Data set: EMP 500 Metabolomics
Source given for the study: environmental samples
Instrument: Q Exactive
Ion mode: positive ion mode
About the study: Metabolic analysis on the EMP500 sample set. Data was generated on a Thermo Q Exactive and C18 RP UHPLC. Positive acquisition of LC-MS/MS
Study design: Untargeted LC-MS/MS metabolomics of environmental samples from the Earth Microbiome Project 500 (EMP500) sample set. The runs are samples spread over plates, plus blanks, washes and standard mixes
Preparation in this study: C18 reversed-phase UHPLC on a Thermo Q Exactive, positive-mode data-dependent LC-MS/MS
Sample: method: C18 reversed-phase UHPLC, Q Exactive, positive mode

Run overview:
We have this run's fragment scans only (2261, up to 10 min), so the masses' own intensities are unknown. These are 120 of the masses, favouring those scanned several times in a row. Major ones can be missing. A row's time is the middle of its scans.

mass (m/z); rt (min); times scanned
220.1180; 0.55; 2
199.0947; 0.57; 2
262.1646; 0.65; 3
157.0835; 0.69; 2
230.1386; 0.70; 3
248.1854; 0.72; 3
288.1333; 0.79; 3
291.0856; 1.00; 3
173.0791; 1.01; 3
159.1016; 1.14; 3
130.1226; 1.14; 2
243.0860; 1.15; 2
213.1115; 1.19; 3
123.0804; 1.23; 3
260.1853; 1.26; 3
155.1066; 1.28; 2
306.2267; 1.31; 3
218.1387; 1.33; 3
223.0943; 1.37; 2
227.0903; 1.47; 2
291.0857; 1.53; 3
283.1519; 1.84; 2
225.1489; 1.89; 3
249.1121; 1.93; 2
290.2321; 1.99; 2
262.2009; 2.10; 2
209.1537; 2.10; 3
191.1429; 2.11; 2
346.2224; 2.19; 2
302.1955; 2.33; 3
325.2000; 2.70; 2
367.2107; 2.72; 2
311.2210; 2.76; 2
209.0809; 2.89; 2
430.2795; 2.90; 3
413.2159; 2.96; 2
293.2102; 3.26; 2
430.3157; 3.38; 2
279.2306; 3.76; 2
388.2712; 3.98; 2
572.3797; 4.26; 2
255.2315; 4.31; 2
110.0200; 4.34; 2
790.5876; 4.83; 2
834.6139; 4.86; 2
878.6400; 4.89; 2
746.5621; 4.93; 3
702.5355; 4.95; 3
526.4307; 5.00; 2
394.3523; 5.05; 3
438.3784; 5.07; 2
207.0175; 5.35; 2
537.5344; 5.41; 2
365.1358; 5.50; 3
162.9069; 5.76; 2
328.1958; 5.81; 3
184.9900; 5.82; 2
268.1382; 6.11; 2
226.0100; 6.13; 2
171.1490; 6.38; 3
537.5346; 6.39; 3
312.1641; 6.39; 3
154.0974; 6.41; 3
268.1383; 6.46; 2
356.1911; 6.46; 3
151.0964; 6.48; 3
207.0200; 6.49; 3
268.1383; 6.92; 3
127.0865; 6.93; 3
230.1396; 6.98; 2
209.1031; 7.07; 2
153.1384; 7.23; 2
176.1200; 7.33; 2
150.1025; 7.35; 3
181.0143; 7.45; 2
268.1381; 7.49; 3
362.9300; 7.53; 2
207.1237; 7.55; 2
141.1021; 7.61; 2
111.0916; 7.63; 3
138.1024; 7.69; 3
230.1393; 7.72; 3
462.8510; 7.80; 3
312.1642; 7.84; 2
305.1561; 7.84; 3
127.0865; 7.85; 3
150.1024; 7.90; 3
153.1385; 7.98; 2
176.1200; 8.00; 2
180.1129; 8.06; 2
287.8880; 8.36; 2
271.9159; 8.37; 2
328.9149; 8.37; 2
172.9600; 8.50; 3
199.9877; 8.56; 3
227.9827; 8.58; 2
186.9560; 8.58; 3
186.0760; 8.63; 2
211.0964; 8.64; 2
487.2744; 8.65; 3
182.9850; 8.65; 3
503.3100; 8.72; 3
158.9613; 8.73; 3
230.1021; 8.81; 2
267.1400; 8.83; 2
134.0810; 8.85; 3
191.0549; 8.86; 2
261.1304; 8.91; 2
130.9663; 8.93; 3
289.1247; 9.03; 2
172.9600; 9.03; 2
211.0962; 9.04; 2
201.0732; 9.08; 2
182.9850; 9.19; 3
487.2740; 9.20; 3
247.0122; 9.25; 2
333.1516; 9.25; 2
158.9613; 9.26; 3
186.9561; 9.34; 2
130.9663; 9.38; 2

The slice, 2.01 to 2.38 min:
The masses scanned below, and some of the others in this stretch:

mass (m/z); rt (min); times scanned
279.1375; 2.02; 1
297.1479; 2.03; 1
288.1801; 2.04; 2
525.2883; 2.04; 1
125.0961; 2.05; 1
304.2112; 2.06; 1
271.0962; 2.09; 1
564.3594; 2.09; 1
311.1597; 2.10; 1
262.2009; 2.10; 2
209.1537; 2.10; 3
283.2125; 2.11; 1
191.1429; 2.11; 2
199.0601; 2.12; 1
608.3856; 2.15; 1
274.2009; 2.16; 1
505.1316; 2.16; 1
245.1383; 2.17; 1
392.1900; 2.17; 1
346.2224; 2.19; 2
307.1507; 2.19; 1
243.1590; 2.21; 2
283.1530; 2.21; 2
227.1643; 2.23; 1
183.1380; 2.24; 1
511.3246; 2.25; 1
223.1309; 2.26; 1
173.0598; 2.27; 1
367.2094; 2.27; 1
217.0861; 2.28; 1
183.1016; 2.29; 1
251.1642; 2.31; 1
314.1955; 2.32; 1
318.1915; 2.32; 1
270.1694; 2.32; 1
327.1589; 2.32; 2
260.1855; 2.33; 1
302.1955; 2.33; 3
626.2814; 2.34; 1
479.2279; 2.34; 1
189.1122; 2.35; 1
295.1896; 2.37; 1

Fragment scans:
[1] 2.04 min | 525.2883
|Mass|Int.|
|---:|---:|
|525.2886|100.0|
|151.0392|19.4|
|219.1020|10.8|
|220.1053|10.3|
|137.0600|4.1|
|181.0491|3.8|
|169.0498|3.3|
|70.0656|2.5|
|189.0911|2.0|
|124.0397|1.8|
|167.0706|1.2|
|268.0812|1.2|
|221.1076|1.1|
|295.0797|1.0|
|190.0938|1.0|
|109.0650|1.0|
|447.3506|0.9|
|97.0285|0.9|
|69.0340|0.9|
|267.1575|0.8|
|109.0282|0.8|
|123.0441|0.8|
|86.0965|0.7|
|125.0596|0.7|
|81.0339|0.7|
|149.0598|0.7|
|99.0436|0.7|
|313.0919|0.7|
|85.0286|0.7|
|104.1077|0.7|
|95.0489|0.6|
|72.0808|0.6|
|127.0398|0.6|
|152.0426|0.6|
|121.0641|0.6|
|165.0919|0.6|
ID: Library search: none. No formula scored well. By mass alone: 124.0397 C6H6NO2+, 70.0656 C4H8N+.

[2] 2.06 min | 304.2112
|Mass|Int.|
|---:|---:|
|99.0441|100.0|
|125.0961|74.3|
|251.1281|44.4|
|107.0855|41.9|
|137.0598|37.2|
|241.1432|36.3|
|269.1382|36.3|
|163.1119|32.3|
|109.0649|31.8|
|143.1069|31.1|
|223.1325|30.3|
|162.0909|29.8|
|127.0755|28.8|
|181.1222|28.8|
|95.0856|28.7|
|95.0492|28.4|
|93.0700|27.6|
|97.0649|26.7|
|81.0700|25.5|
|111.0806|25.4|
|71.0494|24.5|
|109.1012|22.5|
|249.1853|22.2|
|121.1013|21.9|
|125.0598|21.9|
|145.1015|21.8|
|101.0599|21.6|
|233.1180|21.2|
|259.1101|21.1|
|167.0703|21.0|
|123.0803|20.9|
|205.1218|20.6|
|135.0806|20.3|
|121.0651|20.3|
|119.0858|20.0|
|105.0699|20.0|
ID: Probably CAR 8:0;O, C15H29NO5, as [M+H]+. This scan alone may not settle the call. (p = 0.72).
Peak assignments:
241.1432 = C13H21O4+
223.1325 = C13H19O3+
205.1218 = C13H17O2+
167.0703 = C9H11O3+
163.1119 = C11H15O+
162.0909 = C10H12NO+
145.1015 = C11H13+
143.1069 = C8H15O2+ (C7H15NO3 lost)
137.0598 = C8H9O2+
135.0806 = C9H11O+
127.0755 = C7H11O2+ (C8H19NO3 lost)
125.0961 = C8H13O+ (C7H17NO4 lost)
125.0598 = C7H9O2+
123.0803 = C8H11O+
121.1013 = C9H13+
121.0651 = C8H9O+
119.0858 = C9H11+
111.0806 = C7H11O+ (C8H19NO4 lost)
109.1012 = C8H13+ (C7H17NO5 lost)
109.0649 = C7H9O+
107.0855 = C8H11+
105.0699 = C8H9+
101.0599 = C5H9O2+
99.0441 = C5H7O2+
97.0649 = C6H9O+
95.0856 = C7H11+
95.0492 = C6H7O+
93.0700 = C7H9+
81.0700 = C6H9+
71.0494 = C4H7O+

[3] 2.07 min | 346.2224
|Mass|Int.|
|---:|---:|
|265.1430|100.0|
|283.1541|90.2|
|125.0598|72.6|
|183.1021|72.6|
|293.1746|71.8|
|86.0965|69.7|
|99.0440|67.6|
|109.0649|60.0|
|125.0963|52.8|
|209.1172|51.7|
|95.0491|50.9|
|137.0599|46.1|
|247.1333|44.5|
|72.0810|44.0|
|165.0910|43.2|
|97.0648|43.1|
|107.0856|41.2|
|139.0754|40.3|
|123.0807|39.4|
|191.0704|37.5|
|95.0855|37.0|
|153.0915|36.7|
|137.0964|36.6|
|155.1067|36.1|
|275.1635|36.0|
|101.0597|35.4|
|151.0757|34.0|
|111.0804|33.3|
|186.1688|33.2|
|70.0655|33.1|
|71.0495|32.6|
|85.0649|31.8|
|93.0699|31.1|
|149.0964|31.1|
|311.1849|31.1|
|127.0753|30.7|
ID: Ion formula probably C17H32NO6+. This scan alone may not settle the call. (p = 0.79).
Peak assignments:
311.1849 = C17H27O5+ (H2O + NH3 lost)
293.1746 = C17H25O4+ (2 H2O + NH3 lost)
283.1541 = C15H23O5+
275.1635 = C17H23O3+
265.1430 = C15H21O4+
247.1333 = C15H19O3+
183.1021 = C10H15O3+ (C7H17NO3 lost)
165.0910 = C10H13O2+
155.1067 = C9H15O2+ (C8H17NO4 lost)
153.0915 = C9H13O2+ (C8H19NO4 lost)
151.0757 = C9H11O2+
149.0964 = C10H13O+
139.0754 = C8H11O2+
137.0964 = C9H13O+
137.0599 = C8H9O2+
127.0753 = C7H11O2+
125.0963 = C8H13O+
125.0598 = C7H9O2+
123.0807 = C8H11O+
111.0804 = C7H11O+
109.0649 = C7H9O+
107.0856 = C8H11+
101.0597 = C5H9O2+
99.0440 = C5H7O2+
97.0648 = C6H9O+
95.0855 = C7H11+
95.0491 = C6H7O+
93.0699 = C7H9+
85.0649 = C5H9O+
71.0495 = C4H7O+

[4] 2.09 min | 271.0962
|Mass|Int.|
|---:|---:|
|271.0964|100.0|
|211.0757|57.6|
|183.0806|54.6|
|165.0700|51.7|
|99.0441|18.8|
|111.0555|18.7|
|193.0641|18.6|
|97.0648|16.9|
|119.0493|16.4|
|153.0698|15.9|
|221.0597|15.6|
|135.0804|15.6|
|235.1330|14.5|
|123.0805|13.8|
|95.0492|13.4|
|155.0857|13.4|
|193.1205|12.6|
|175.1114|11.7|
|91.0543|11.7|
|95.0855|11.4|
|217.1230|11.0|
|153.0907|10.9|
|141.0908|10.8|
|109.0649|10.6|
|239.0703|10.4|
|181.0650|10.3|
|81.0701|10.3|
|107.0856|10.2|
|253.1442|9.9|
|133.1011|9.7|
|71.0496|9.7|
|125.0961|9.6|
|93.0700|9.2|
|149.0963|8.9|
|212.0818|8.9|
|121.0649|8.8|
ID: Ion C16H15O4+, likely [M+H]+ of C16H14O4; structure open. (p = 0.89). Class: Stilbenes.
Structure candidates for C16H14O4 [M+H]+, most likely first:
0.12 COc1cc(C=Cc2ccc(O)c(C=O)c2)ccc1O
0.05 COc1cc(C=Cc2ccc(O)cc2)cc(C=O)c1O (in silico)
0.83 other
Peak assignments:
271.0964 = C16H15O4+ precursor
239.0703 = C15H11O3+ (CH4O lost)
221.0597 = C15H9O2+
211.0757 = C14H11O2+ (C2H4O2 lost)
193.0641 = C14H9O+ (C2H6O3 lost)
183.0806 = C13H11O+ (C3H4O3 lost)
181.0650 = C13H9O+ (C3H6O3 lost)
165.0700 = C13H9+ (C3H6O4 lost)
155.0857 = C12H11+ (C4H4O4 lost)
153.0698 = C12H9+ (C4H6O4 lost)
135.0804 = C9H11O+ (C7H4O3 lost)
123.0805 = C8H11O+ (C8H4O3 lost)
121.0649 = C8H9O+ (C8H6O3 lost)
119.0493 = C8H7O+ (C8H8O3 lost)
109.0649 = C7H9O+ (C9H6O3 lost)
107.0856 = C8H11+ (C8H4O4 lost)
99.0441 = C5H7O2+ (C11H8O2 lost)
97.0648 = C6H9O+ (C10H6O3 lost)
95.0492 = C6H7O+ (C10H8O3 lost)
93.0700 = C7H9+ (C9H6O4 lost)
91.0543 = C7H7+ (C9H8O4 lost)
81.0701 = C6H9+ (C10H6O4 lost)
71.0496 = C4H7O+

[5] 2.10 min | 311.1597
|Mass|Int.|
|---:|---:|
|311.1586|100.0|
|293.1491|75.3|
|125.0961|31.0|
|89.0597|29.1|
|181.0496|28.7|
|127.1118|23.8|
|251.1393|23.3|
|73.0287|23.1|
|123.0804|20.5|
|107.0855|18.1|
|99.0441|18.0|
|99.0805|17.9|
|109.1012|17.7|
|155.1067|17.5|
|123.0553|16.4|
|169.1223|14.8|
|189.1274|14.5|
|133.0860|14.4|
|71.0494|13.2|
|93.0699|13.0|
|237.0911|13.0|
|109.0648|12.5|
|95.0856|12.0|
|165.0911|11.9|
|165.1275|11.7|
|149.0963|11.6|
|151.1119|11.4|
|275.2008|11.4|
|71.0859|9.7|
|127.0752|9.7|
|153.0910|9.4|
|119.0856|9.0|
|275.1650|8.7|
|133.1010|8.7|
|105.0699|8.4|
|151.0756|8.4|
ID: Ion formula probably C15H23N2O5+. This scan alone may not settle the call. (p = 0.74).
Peak assignments:
311.1586 = C15H23N2O5+ precursor
293.1491 = C15H21N2O4+ (H2O lost)
251.1393 = C13H19N2O3+ (C2H4O2 lost)
189.1274 = C13H17O+ (C2H6N2O4 lost)
181.0496 = C9H9O4+ (C6H14N2O lost)
169.1223 = C10H17O2+ (C5H6N2O3 lost)
165.1275 = C11H17O+ (C4H6N2O4 lost)
165.0911 = C10H13O2+ (C5H10N2O3 lost)
155.1067 = C9H15O2+ (C6H8N2O3 lost)
153.0910 = C9H13O2+ (C6H10N2O3 lost)
151.1119 = C10H15O+ (C5H8N2O4 lost)
151.0756 = C9H11O2+ (C6H12N2O3 lost)
149.0963 = C10H13O+ (C5H10N2O4 lost)
133.1010 = C10H13+ (C5H10N2O5 lost)
133.0860 = C6H13O3+ (C9H10N2O2 lost)
127.1118 = C8H15O+ (C7H8N2O4 lost)
127.0752 = C7H11O2+ (C8H12N2O3 lost)
125.0961 = C8H13O+ (C7H10N2O4 lost)
123.0804 = C8H11O+ (C7H12N2O4 lost)
123.0553 = C6H7N2O+ (C9H16O4 lost)
119.0856 = C9H11+ (C6H12N2O5 lost)
109.1012 = C8H13+
109.0648 = C7H9O+
107.0855 = C8H11+
105.0699 = C8H9+
99.0805 = C6H11O+
99.0441 = C5H7O2+
95.0856 = C7H11+
93.0699 = C7H9+
89.0597 = C4H9O2+
73.0287 = C3H5O2+
71.0859 = C5H11+
71.0494 = C4H7O+

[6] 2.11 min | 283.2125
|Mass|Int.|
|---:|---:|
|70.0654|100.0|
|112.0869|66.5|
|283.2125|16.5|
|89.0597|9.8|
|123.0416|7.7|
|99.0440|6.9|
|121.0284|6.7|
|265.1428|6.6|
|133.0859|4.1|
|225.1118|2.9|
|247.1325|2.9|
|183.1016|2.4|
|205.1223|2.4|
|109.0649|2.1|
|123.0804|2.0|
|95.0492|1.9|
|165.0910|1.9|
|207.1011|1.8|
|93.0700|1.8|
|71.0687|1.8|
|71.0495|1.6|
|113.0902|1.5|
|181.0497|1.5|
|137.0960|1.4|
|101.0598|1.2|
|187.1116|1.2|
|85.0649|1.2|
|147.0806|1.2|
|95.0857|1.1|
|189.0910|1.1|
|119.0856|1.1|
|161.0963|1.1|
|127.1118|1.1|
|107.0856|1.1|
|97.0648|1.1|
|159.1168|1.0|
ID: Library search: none. No formula scored well. By mass alone: 112.0869 C5H10N3+, 70.0654 C4H8N+.

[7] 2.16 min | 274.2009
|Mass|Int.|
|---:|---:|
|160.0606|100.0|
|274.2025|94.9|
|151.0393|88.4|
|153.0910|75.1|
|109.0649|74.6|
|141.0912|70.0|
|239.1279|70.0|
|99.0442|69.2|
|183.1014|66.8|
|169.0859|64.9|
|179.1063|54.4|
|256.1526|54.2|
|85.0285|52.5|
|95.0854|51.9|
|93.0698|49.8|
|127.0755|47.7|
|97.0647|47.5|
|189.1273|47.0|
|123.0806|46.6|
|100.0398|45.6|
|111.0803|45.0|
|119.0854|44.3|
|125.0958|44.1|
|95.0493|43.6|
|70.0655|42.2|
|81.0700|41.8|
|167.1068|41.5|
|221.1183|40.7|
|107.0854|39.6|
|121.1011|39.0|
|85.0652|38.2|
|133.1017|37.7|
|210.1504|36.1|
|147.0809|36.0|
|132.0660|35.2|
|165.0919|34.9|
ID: Ion formula probably C14H28NO4+. (p = 0.83).
Peak assignments:
274.2025 = C14H28NO4+ precursor
189.1273 = C13H17O+
179.1063 = C11H15O2+
160.0606 = C6H10NO4+ (C8H18 lost)
147.0809 = C10H11O+
141.0912 = C8H13O2+ (C6H15NO2 lost)
133.1017 = C10H13+
132.0660 = C5H10NO3+ (C9H18O lost)
127.0755 = C7H11O2+ (C7H17NO2 lost)
125.0958 = C8H13O+ (C6H15NO3 lost)
123.0806 = C8H11O+
121.1011 = C9H13+
119.0854 = C9H11+
111.0803 = C7H11O+ (C7H17NO3 lost)
109.0649 = C7H9O+
107.0854 = C8H11+
100.0398 = C4H6NO2+ (C10H22O2 lost)
99.0442 = C5H7O2+ (C9H21NO2 lost)
97.0647 = C6H9O+ (C8H19NO3 lost)
95.0854 = C7H11+ (C7H17NO4 lost)
95.0493 = C6H7O+
93.0698 = C7H9+
85.0652 = C5H9O+ (C9H19NO3 lost)
85.0285 = C4H5O2+ (C10H23NO2 lost)
81.0700 = C6H9+ (C8H19NO4 lost)
70.0655 = C4H8N+

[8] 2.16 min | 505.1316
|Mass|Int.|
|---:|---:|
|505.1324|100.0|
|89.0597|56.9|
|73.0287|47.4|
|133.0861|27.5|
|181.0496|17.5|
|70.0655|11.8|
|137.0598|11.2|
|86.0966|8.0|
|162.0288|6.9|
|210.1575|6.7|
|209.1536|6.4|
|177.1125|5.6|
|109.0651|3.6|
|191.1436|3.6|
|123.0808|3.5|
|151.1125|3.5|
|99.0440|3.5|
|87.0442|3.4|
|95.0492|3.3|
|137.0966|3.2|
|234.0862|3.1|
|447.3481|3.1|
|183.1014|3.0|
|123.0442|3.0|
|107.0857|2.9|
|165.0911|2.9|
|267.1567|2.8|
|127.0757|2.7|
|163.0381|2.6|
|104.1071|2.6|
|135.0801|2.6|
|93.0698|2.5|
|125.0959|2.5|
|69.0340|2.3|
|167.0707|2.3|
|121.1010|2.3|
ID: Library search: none. No formula scored well. By mass alone: 151.1125 C10H15O+, 137.0966 C9H13O+, 133.0861 C6H13O3+, 123.0808 C8H11O+, 123.0442 C7H7O2+, 109.0651 C7H9O+, 107.0857 C8H11+, 95.0492 C6H7O+, 89.0597 C4H9O2+, 87.0442 C4H7O2+, 86.0966 C5H12N+, 73.0287 C3H5O2+, 70.0655 C4H8N+.

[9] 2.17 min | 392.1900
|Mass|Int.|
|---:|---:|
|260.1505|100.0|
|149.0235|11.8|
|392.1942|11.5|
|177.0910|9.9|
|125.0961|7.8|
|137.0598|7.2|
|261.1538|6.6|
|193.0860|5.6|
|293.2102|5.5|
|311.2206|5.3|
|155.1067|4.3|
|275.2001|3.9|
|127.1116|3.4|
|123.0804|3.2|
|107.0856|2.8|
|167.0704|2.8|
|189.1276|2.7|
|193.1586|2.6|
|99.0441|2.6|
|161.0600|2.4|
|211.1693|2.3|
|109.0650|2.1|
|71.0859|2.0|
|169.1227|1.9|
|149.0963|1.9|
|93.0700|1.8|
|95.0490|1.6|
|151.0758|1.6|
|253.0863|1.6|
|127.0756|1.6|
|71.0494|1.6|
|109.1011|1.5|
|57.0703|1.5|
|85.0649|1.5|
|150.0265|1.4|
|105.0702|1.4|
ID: Probably not a sample metabolite as such: magnesium adduct ion, MgC16H33N2O5Cl+. (p = 0.54)

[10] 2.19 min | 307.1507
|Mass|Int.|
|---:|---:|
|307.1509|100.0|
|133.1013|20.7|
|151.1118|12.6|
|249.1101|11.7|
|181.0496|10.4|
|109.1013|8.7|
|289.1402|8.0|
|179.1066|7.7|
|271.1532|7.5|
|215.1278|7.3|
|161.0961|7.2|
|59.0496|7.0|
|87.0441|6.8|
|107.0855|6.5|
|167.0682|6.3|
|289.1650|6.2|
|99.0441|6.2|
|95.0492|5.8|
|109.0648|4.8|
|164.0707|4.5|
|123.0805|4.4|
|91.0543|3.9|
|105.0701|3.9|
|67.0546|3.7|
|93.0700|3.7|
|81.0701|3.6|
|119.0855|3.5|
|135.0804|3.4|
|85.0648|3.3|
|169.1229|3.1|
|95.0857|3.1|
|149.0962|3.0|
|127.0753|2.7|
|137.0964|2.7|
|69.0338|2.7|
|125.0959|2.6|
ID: Ion C15H24NaO5+, likely [M+Na]+ of C15H24O5; structure open. (p = 0.81).
Peak assignments:
307.1509 = C15H24NaO5+ precursor
289.1402 = C15H22NaO4+ (H2O lost)
271.1532 = C14H23O5+ (CHNa lost)
249.1101 = C12H18NaO4+ (C3H6O lost)
215.1278 = C11H19O4+ (C4H5NaO lost)
181.0496 = C9H9O4+
179.1066 = C11H15O2+ (C4H9NaO3 lost)
169.1229 = C10H17O2+ (C5H7NaO3 lost)
167.0682 = C7H12NaO3+ (C8H12O2 lost)
161.0961 = C11H13O+
151.1118 = C10H15O+ (C5H9NaO4 lost)
149.0962 = C10H13O+ (C5H11NaO4 lost)
137.0964 = C9H13O+ (C6H11NaO4 lost)
135.0804 = C9H11O+ (C6H13NaO4 lost)
133.1013 = C10H13+ (C5H11NaO5 lost)
127.0753 = C7H11O2+ (C8H13NaO3 lost)
125.0959 = C8H13O+ (C7H11NaO4 lost)
123.0805 = C8H11O+ (C7H13NaO4 lost)
119.0855 = C9H11+ (C6H13NaO5 lost)
109.1013 = C8H13+ (C7H11NaO5 lost)
109.0648 = C7H9O+ (C8H15NaO4 lost)
107.0855 = C8H11+
105.0701 = C8H9+
99.0441 = C5H7O2+
95.0857 = C7H11+
95.0492 = C6H7O+
93.0700 = C7H9+
91.0543 = C7H7+
87.0441 = C4H7O2+
85.0648 = C5H9O+
81.0701 = C6H9+
69.0338 = C4H5O+
67.0546 = C5H7+
59.0496 = C3H7O+

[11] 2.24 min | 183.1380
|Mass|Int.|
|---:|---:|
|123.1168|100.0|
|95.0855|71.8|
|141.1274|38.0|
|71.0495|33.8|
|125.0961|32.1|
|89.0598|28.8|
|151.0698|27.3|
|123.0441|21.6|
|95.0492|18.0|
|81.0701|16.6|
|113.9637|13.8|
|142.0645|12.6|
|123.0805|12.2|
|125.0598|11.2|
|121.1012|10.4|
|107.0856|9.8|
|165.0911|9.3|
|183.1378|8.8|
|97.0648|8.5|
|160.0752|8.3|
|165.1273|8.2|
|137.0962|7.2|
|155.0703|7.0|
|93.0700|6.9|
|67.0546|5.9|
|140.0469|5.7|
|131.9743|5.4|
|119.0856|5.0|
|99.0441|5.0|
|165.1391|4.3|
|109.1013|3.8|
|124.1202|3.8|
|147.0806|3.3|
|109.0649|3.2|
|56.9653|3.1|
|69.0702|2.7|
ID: Ion C11H19O2+, likely [M+H]+ of C11H18O2; structure open. (p = 0.81).
Structure candidates for C11H18O2 [M+H]+, most likely first:
0.11 6-(3-hexenyl)tetrahydro-2H-pyran-2-one, CCC=CCCC1CCCC(=O)O1
0.89 other
Peak assignments:
183.1378 = C11H19O2+ precursor
165.1273 = C11H17O+ (H2O lost)
141.1274 = C9H17O+ (C2H2O lost)
137.0962 = C9H13O+ (C2H6O lost)
125.0961 = C8H13O+ (C3H6O lost)
125.0598 = C7H9O2+ (C4H10 lost)
123.1168 = C9H15+ (C2H4O2 lost)
123.0805 = C8H11O+ (C3H8O lost)
121.1012 = C9H13+ (C2H6O2 lost)
119.0856 = C9H11+
107.0856 = C8H11+ (C3H8O2 lost)
99.0441 = C5H7O2+ (C6H12 lost)
97.0648 = C6H9O+ (C5H10O lost)
95.0855 = C7H11+ (C4H8O2 lost)
95.0492 = C6H7O+ (C5H12O lost)
93.0700 = C7H9+ (C4H10O2 lost)
81.0701 = C6H9+ (C5H10O2 lost)
71.0495 = C4H7O+ (C7H12O lost)
67.0546 = C5H7+ (C6H12O2 lost)

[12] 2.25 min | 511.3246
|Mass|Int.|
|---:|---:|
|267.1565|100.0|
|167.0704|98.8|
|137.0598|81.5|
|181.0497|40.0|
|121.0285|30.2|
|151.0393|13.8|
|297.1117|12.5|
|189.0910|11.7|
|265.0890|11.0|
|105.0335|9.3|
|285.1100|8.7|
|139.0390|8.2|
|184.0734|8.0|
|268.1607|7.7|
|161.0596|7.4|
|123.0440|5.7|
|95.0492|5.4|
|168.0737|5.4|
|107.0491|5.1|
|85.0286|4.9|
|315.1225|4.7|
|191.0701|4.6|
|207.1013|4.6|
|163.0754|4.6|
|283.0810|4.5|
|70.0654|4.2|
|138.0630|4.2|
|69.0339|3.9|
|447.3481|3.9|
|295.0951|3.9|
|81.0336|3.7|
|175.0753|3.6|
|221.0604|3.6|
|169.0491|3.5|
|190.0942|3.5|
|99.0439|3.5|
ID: The ion is C26H48NaO8+. This scan alone may not settle the call. (p = 0.94).
Peak assignments:
267.1565 = C13H24NaO4+
265.0890 = C8H18NaO8+
207.1013 = C12H15O3+
191.0701 = C11H11O3+
189.0910 = C12H13O2+
181.0497 = C9H9O4+
167.0704 = C9H11O3+
163.0754 = C10H11O2+
161.0596 = C10H9O2+
151.0393 = C8H7O3+
139.0390 = C7H7O3+
137.0598 = C8H9O2+
123.0440 = C7H7O2+
121.0285 = C7H5O2+
107.0491 = C7H7O+
105.0335 = C7H5O+
95.0492 = C6H7O+
85.0286 = C4H5O2+

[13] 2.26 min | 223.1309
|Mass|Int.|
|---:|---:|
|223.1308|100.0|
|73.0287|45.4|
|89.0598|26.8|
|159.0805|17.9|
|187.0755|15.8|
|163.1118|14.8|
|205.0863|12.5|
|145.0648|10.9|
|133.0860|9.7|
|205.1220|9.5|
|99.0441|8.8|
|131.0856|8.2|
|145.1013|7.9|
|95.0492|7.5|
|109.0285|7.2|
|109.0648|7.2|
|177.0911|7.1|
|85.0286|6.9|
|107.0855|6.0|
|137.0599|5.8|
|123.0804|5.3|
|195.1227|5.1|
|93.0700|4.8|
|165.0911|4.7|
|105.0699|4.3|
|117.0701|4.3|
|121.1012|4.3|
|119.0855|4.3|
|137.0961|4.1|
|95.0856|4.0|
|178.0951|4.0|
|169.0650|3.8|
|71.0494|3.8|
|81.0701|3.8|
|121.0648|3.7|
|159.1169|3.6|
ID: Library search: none. No formula scored well. By mass alone: 163.1118 C11H15O+, 159.1169 C12H15+, 137.0961 C9H13O+, 133.0860 C6H13O3+, 131.0856 C10H11+, 121.1012 C9H13+, 119.0855 C9H11+, 109.0648 C7H9O+, 107.0855 C8H11+, 99.0441 C5H7O2+, 95.0856 C7H11+, 95.0492 C6H7O+, 89.0598 C4H9O2+, 85.0286 C4H5O2+, 81.0701 C6H9+, 73.0287 C3H5O2+, 71.0494 C4H7O+.

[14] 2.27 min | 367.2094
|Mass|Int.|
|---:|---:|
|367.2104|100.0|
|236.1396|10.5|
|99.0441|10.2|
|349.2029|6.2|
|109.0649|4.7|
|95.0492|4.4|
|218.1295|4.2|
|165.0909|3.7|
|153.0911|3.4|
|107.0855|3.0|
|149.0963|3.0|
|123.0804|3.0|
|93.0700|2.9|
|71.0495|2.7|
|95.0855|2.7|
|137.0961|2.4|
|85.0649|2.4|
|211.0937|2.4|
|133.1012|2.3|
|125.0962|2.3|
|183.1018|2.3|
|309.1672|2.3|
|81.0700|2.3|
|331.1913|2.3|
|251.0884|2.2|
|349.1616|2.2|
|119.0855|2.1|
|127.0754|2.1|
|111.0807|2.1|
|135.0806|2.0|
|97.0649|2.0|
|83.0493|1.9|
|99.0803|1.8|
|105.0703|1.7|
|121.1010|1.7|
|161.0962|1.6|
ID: Ion formula probably C20H31O6+. This scan alone may not settle the call. (p = 0.74).
Peak assignments:
367.2104 = C20H31O6+ precursor
349.2029 = C20H29O5+ (H2O lost)
331.1913 = C20H27O4+ (2 H2O lost)
236.1396 = C14H20O3+•
218.1295 = C14H18O2+•
183.1018 = C10H15O3+ (C10H16O3 lost)
165.0909 = C10H13O2+
161.0962 = C11H13O+
153.0911 = C9H13O2+
149.0963 = C10H13O+
137.0961 = C9H13O+
135.0806 = C9H11O+
133.1012 = C10H13+
127.0754 = C7H11O2+
125.0962 = C8H13O+
123.0804 = C8H11O+
121.1010 = C9H13+
119.0855 = C9H11+
111.0807 = C7H11O+
109.0649 = C7H9O+
107.0855 = C8H11+
105.0703 = C8H9+
99.0803 = C6H11O+
99.0441 = C5H7O2+
97.0649 = C6H9O+
95.0855 = C7H11+
95.0492 = C6H7O+
93.0700 = C7H9+
85.0649 = C5H9O+
83.0493 = C5H7O+
81.0700 = C6H9+
71.0495 = C4H7O+

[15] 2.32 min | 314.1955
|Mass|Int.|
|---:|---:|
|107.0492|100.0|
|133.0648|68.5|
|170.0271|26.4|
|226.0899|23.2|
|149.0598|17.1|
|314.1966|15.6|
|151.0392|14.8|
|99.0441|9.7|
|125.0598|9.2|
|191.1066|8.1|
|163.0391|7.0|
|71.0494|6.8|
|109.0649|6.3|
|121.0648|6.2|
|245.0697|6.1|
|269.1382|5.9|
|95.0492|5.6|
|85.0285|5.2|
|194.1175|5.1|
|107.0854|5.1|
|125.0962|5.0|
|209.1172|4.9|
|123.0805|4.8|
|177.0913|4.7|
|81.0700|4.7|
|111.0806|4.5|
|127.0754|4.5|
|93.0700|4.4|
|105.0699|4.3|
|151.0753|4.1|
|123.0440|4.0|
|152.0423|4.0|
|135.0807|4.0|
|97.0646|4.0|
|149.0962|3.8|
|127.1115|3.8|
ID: Ion formula probably C16H28NO5+. (p = 0.64).
Peak assignments:
314.1966 = C16H28NO5+ precursor
269.1382 = C14H21O5+ (C2H7N lost)
209.1172 = C12H17O3+ (C4H11NO2 lost)
194.1175 = C11H16NO2+ (C5H12O3 lost)
163.0391 = C9H7O3+
151.0753 = C9H11O2+ (C7H17NO3 lost)
151.0392 = C8H7O3+
149.0598 = C9H9O2+
133.0648 = C9H9O+
127.0754 = C7H11O2+ (C9H17NO3 lost)
125.0962 = C8H13O+ (C8H15NO4 lost)
125.0598 = C7H9O2+ (C9H19NO3 lost)
123.0805 = C8H11O+ (C8H17NO4 lost)
123.0440 = C7H7O2+ (C9H21NO3 lost)
121.0648 = C8H9O+ (C8H19NO4 lost)
111.0806 = C7H11O+
109.0649 = C7H9O+
107.0854 = C8H11+
107.0492 = C7H7O+
105.0699 = C8H9+
99.0441 = C5H7O2+
95.0492 = C6H7O+
93.0700 = C7H9+
85.0285 = C4H5O2+
81.0700 = C6H9+
71.0494 = C4H7O+

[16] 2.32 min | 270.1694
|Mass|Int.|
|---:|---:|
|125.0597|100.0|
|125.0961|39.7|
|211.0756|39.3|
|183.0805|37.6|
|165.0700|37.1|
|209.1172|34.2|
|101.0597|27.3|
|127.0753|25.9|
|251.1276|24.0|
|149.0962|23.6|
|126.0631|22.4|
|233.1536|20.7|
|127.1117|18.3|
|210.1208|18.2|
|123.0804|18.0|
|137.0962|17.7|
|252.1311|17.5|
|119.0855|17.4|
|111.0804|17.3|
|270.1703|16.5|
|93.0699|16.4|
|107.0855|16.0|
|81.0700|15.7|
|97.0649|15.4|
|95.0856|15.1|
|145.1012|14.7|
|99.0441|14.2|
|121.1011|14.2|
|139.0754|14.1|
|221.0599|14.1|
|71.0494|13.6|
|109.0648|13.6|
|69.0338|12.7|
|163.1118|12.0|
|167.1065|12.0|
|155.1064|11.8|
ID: Ion C14H24NO4+, likely [M+NH4]+ of C14H20O4; structure open. This scan alone may not settle the call. (p = 0.82).
Peak assignments:
270.1703 = C14H24NO4+ precursor
209.1172 = C12H17O3+ (C2H7NO lost)
167.1065 = C10H15O2+ (C4H9NO2 lost)
163.1118 = C11H15O+ (C3H9NO3 lost)
155.1064 = C9H15O2+ (C5H9NO2 lost)
149.0962 = C10H13O+ (C4H11NO3 lost)
145.1012 = C11H13+
139.0754 = C8H11O2+ (C6H13NO2 lost)
137.0962 = C9H13O+ (C5H11NO3 lost)
127.1117 = C8H15O+ (C6H9NO3 lost)
127.0753 = C7H11O2+ (C7H13NO2 lost)
125.0961 = C8H13O+ (C6H11NO3 lost)
125.0597 = C7H9O2+ (C7H15NO2 lost)
123.0804 = C8H11O+ (C6H13NO3 lost)
121.1011 = C9H13+ (C5H11NO4 lost)
119.0855 = C9H11+ (C5H13NO4 lost)
111.0804 = C7H11O+ (C7H13NO3 lost)
109.0648 = C7H9O+ (C7H15NO3 lost)
107.0855 = C8H11+ (C6H13NO4 lost)
101.0597 = C5H9O2+ (C9H15NO2 lost)
99.0441 = C5H7O2+ (C9H17NO2 lost)
97.0649 = C6H9O+ (C8H15NO3 lost)
95.0856 = C7H11+ (C7H13NO4 lost)
93.0699 = C7H9+ (C7H15NO4 lost)
81.0700 = C6H9+ (C8H15NO4 lost)
71.0494 = C4H7O+ (C10H17NO3 lost)
69.0338 = C4H5O+

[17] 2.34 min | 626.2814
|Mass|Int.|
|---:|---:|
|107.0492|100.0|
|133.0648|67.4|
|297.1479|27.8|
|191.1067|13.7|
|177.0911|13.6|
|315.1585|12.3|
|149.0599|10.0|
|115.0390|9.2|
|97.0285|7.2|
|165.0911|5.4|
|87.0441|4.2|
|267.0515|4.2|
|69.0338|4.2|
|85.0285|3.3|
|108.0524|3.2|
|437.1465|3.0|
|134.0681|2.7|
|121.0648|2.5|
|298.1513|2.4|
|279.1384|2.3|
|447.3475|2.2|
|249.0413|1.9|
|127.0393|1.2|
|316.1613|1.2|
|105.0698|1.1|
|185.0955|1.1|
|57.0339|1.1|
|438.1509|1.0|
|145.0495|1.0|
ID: Ion C30H44NO13+, likely [M+NH4]+ of C30H40O13; structure open. (p = 1.00). Class: Diarylheptanoids.
Structure candidates for C30H40O13 [M+NH4]+, most likely first:
0.05 O=C(CCc1ccc(O)cc1)CC(CCc1ccc(O)cc1)OC1OC(CO)C(O)C(O)C1OC1OCC(O)(CO)C1O
0.04 O=C(CCc1ccc(O)cc1)CC(CCc1ccc(O)cc1)OC1OC(COC2OC(CO)C(O)C2O)C(O)C(O)C1O
0.04 O=C(CCc1ccc(O)cc1)CC(CCc1ccc(O)cc1)OC1OC(COC2OCC(O)(CO)C2O)C(O)C(O)C1O
0.03 O=C(CCc1ccc(O)cc1)CC(CCc1ccc(O)cc1)OC1OCC(O)C(OC2OC(CO)C(O)C(O)C2O)C1O
0.84 other
Peak assignments:
315.1585 = C19H23O4+
297.1479 = C19H21O3+
191.1067 = C12H15O2+
177.0911 = C11H13O2+
165.0911 = C10H13O2+
149.0599 = C9H9O2+
133.0648 = C9H9O+
115.0390 = C5H7O3+
107.0492 = C7H7O+
97.0285 = C5H5O2+
87.0441 = C4H7O2+
69.0338 = C4H5O+

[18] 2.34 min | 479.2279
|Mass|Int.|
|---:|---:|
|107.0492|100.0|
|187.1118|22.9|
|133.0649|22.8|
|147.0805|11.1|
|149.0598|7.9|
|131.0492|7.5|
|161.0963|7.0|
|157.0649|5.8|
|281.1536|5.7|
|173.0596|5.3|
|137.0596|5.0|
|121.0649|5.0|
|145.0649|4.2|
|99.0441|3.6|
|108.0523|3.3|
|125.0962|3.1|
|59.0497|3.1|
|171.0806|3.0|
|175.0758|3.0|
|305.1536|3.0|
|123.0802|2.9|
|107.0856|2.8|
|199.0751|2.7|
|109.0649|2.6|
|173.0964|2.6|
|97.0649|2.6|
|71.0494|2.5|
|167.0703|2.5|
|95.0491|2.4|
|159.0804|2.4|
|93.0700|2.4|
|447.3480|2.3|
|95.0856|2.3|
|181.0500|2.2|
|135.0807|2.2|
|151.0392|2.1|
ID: [M+H]+ of C25H34O9; a weak lead is OCC1OC(OC(CCc2ccc(O)cc2)CC(O)CCc2ccc(O)cc2)C(O)C(O)C1O or something close to it. (p = 0.58).
Peak assignments:
281.1536 = C19H21O2+ (C6H14O7 lost)
187.1118 = C13H15O+
173.0596 = C11H9O2+
161.0963 = C11H13O+
157.0649 = C11H9O+
149.0598 = C9H9O2+
147.0805 = C10H11O+
145.0649 = C10H9O+
137.0596 = C8H9O2+
133.0649 = C9H9O+
131.0492 = C9H7O+
121.0649 = C8H9O+
107.0492 = C7H7O+

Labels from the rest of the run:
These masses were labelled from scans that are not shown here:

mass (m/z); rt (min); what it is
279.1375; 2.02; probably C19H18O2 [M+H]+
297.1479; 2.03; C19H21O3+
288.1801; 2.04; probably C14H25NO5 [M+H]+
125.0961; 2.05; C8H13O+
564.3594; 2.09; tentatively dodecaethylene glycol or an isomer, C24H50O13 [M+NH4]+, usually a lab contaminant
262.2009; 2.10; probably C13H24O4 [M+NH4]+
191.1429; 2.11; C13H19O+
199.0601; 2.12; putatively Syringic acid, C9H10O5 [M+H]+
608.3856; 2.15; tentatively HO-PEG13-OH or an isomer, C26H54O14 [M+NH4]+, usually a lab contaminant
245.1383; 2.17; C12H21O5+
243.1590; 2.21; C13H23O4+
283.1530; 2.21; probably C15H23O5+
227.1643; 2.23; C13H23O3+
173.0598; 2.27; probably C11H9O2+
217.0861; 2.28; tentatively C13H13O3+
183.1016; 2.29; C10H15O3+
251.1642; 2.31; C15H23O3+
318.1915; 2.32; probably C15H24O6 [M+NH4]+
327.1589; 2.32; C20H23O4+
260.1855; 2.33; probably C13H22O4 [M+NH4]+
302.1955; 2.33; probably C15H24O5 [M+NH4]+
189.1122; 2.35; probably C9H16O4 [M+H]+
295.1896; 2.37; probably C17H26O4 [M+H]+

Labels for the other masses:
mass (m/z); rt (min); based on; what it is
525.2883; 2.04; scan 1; no label
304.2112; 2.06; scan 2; likely CAR 8:0;O, C15H29NO5 [M+H]+
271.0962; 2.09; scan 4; probably C16H14O4 [M+H]+
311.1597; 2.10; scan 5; tentatively C15H23N2O5+
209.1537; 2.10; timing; probably [M+H-2H2O]+ of the molecule that gives 262.2009 (C13H24O4)
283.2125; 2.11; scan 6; no label
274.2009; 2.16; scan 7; tentatively C14H28NO4+
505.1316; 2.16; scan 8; no label
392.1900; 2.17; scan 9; probably a magnesium adduct ion
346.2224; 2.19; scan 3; tentatively C17H32NO6+
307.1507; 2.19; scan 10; probably C15H24O5 [M+Na]+
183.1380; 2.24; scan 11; probably C11H18O2 [M+H]+
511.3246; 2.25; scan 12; probably C26H48NaO8+
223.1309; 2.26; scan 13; no label
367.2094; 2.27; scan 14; tentatively C20H31O6+
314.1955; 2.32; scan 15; tentatively C16H28NO5+
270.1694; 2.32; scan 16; probably C14H20O4 [M+NH4]+
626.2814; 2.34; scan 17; probably C30H40O13 [M+NH4]+
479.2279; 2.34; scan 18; tentatively OCC1OC(OC(CCc2ccc(O)cc2)CC(O)CCc2ccc(O)cc2)C(O)C(O)C1O or an isomer, C25H34O9 [M+H]+

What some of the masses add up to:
- At 2.10 min, 2 masses probably come from one molecule, C13H24O4: 262.2009 [M+NH4]+ and 209.1537 [M+H-2H2O]+.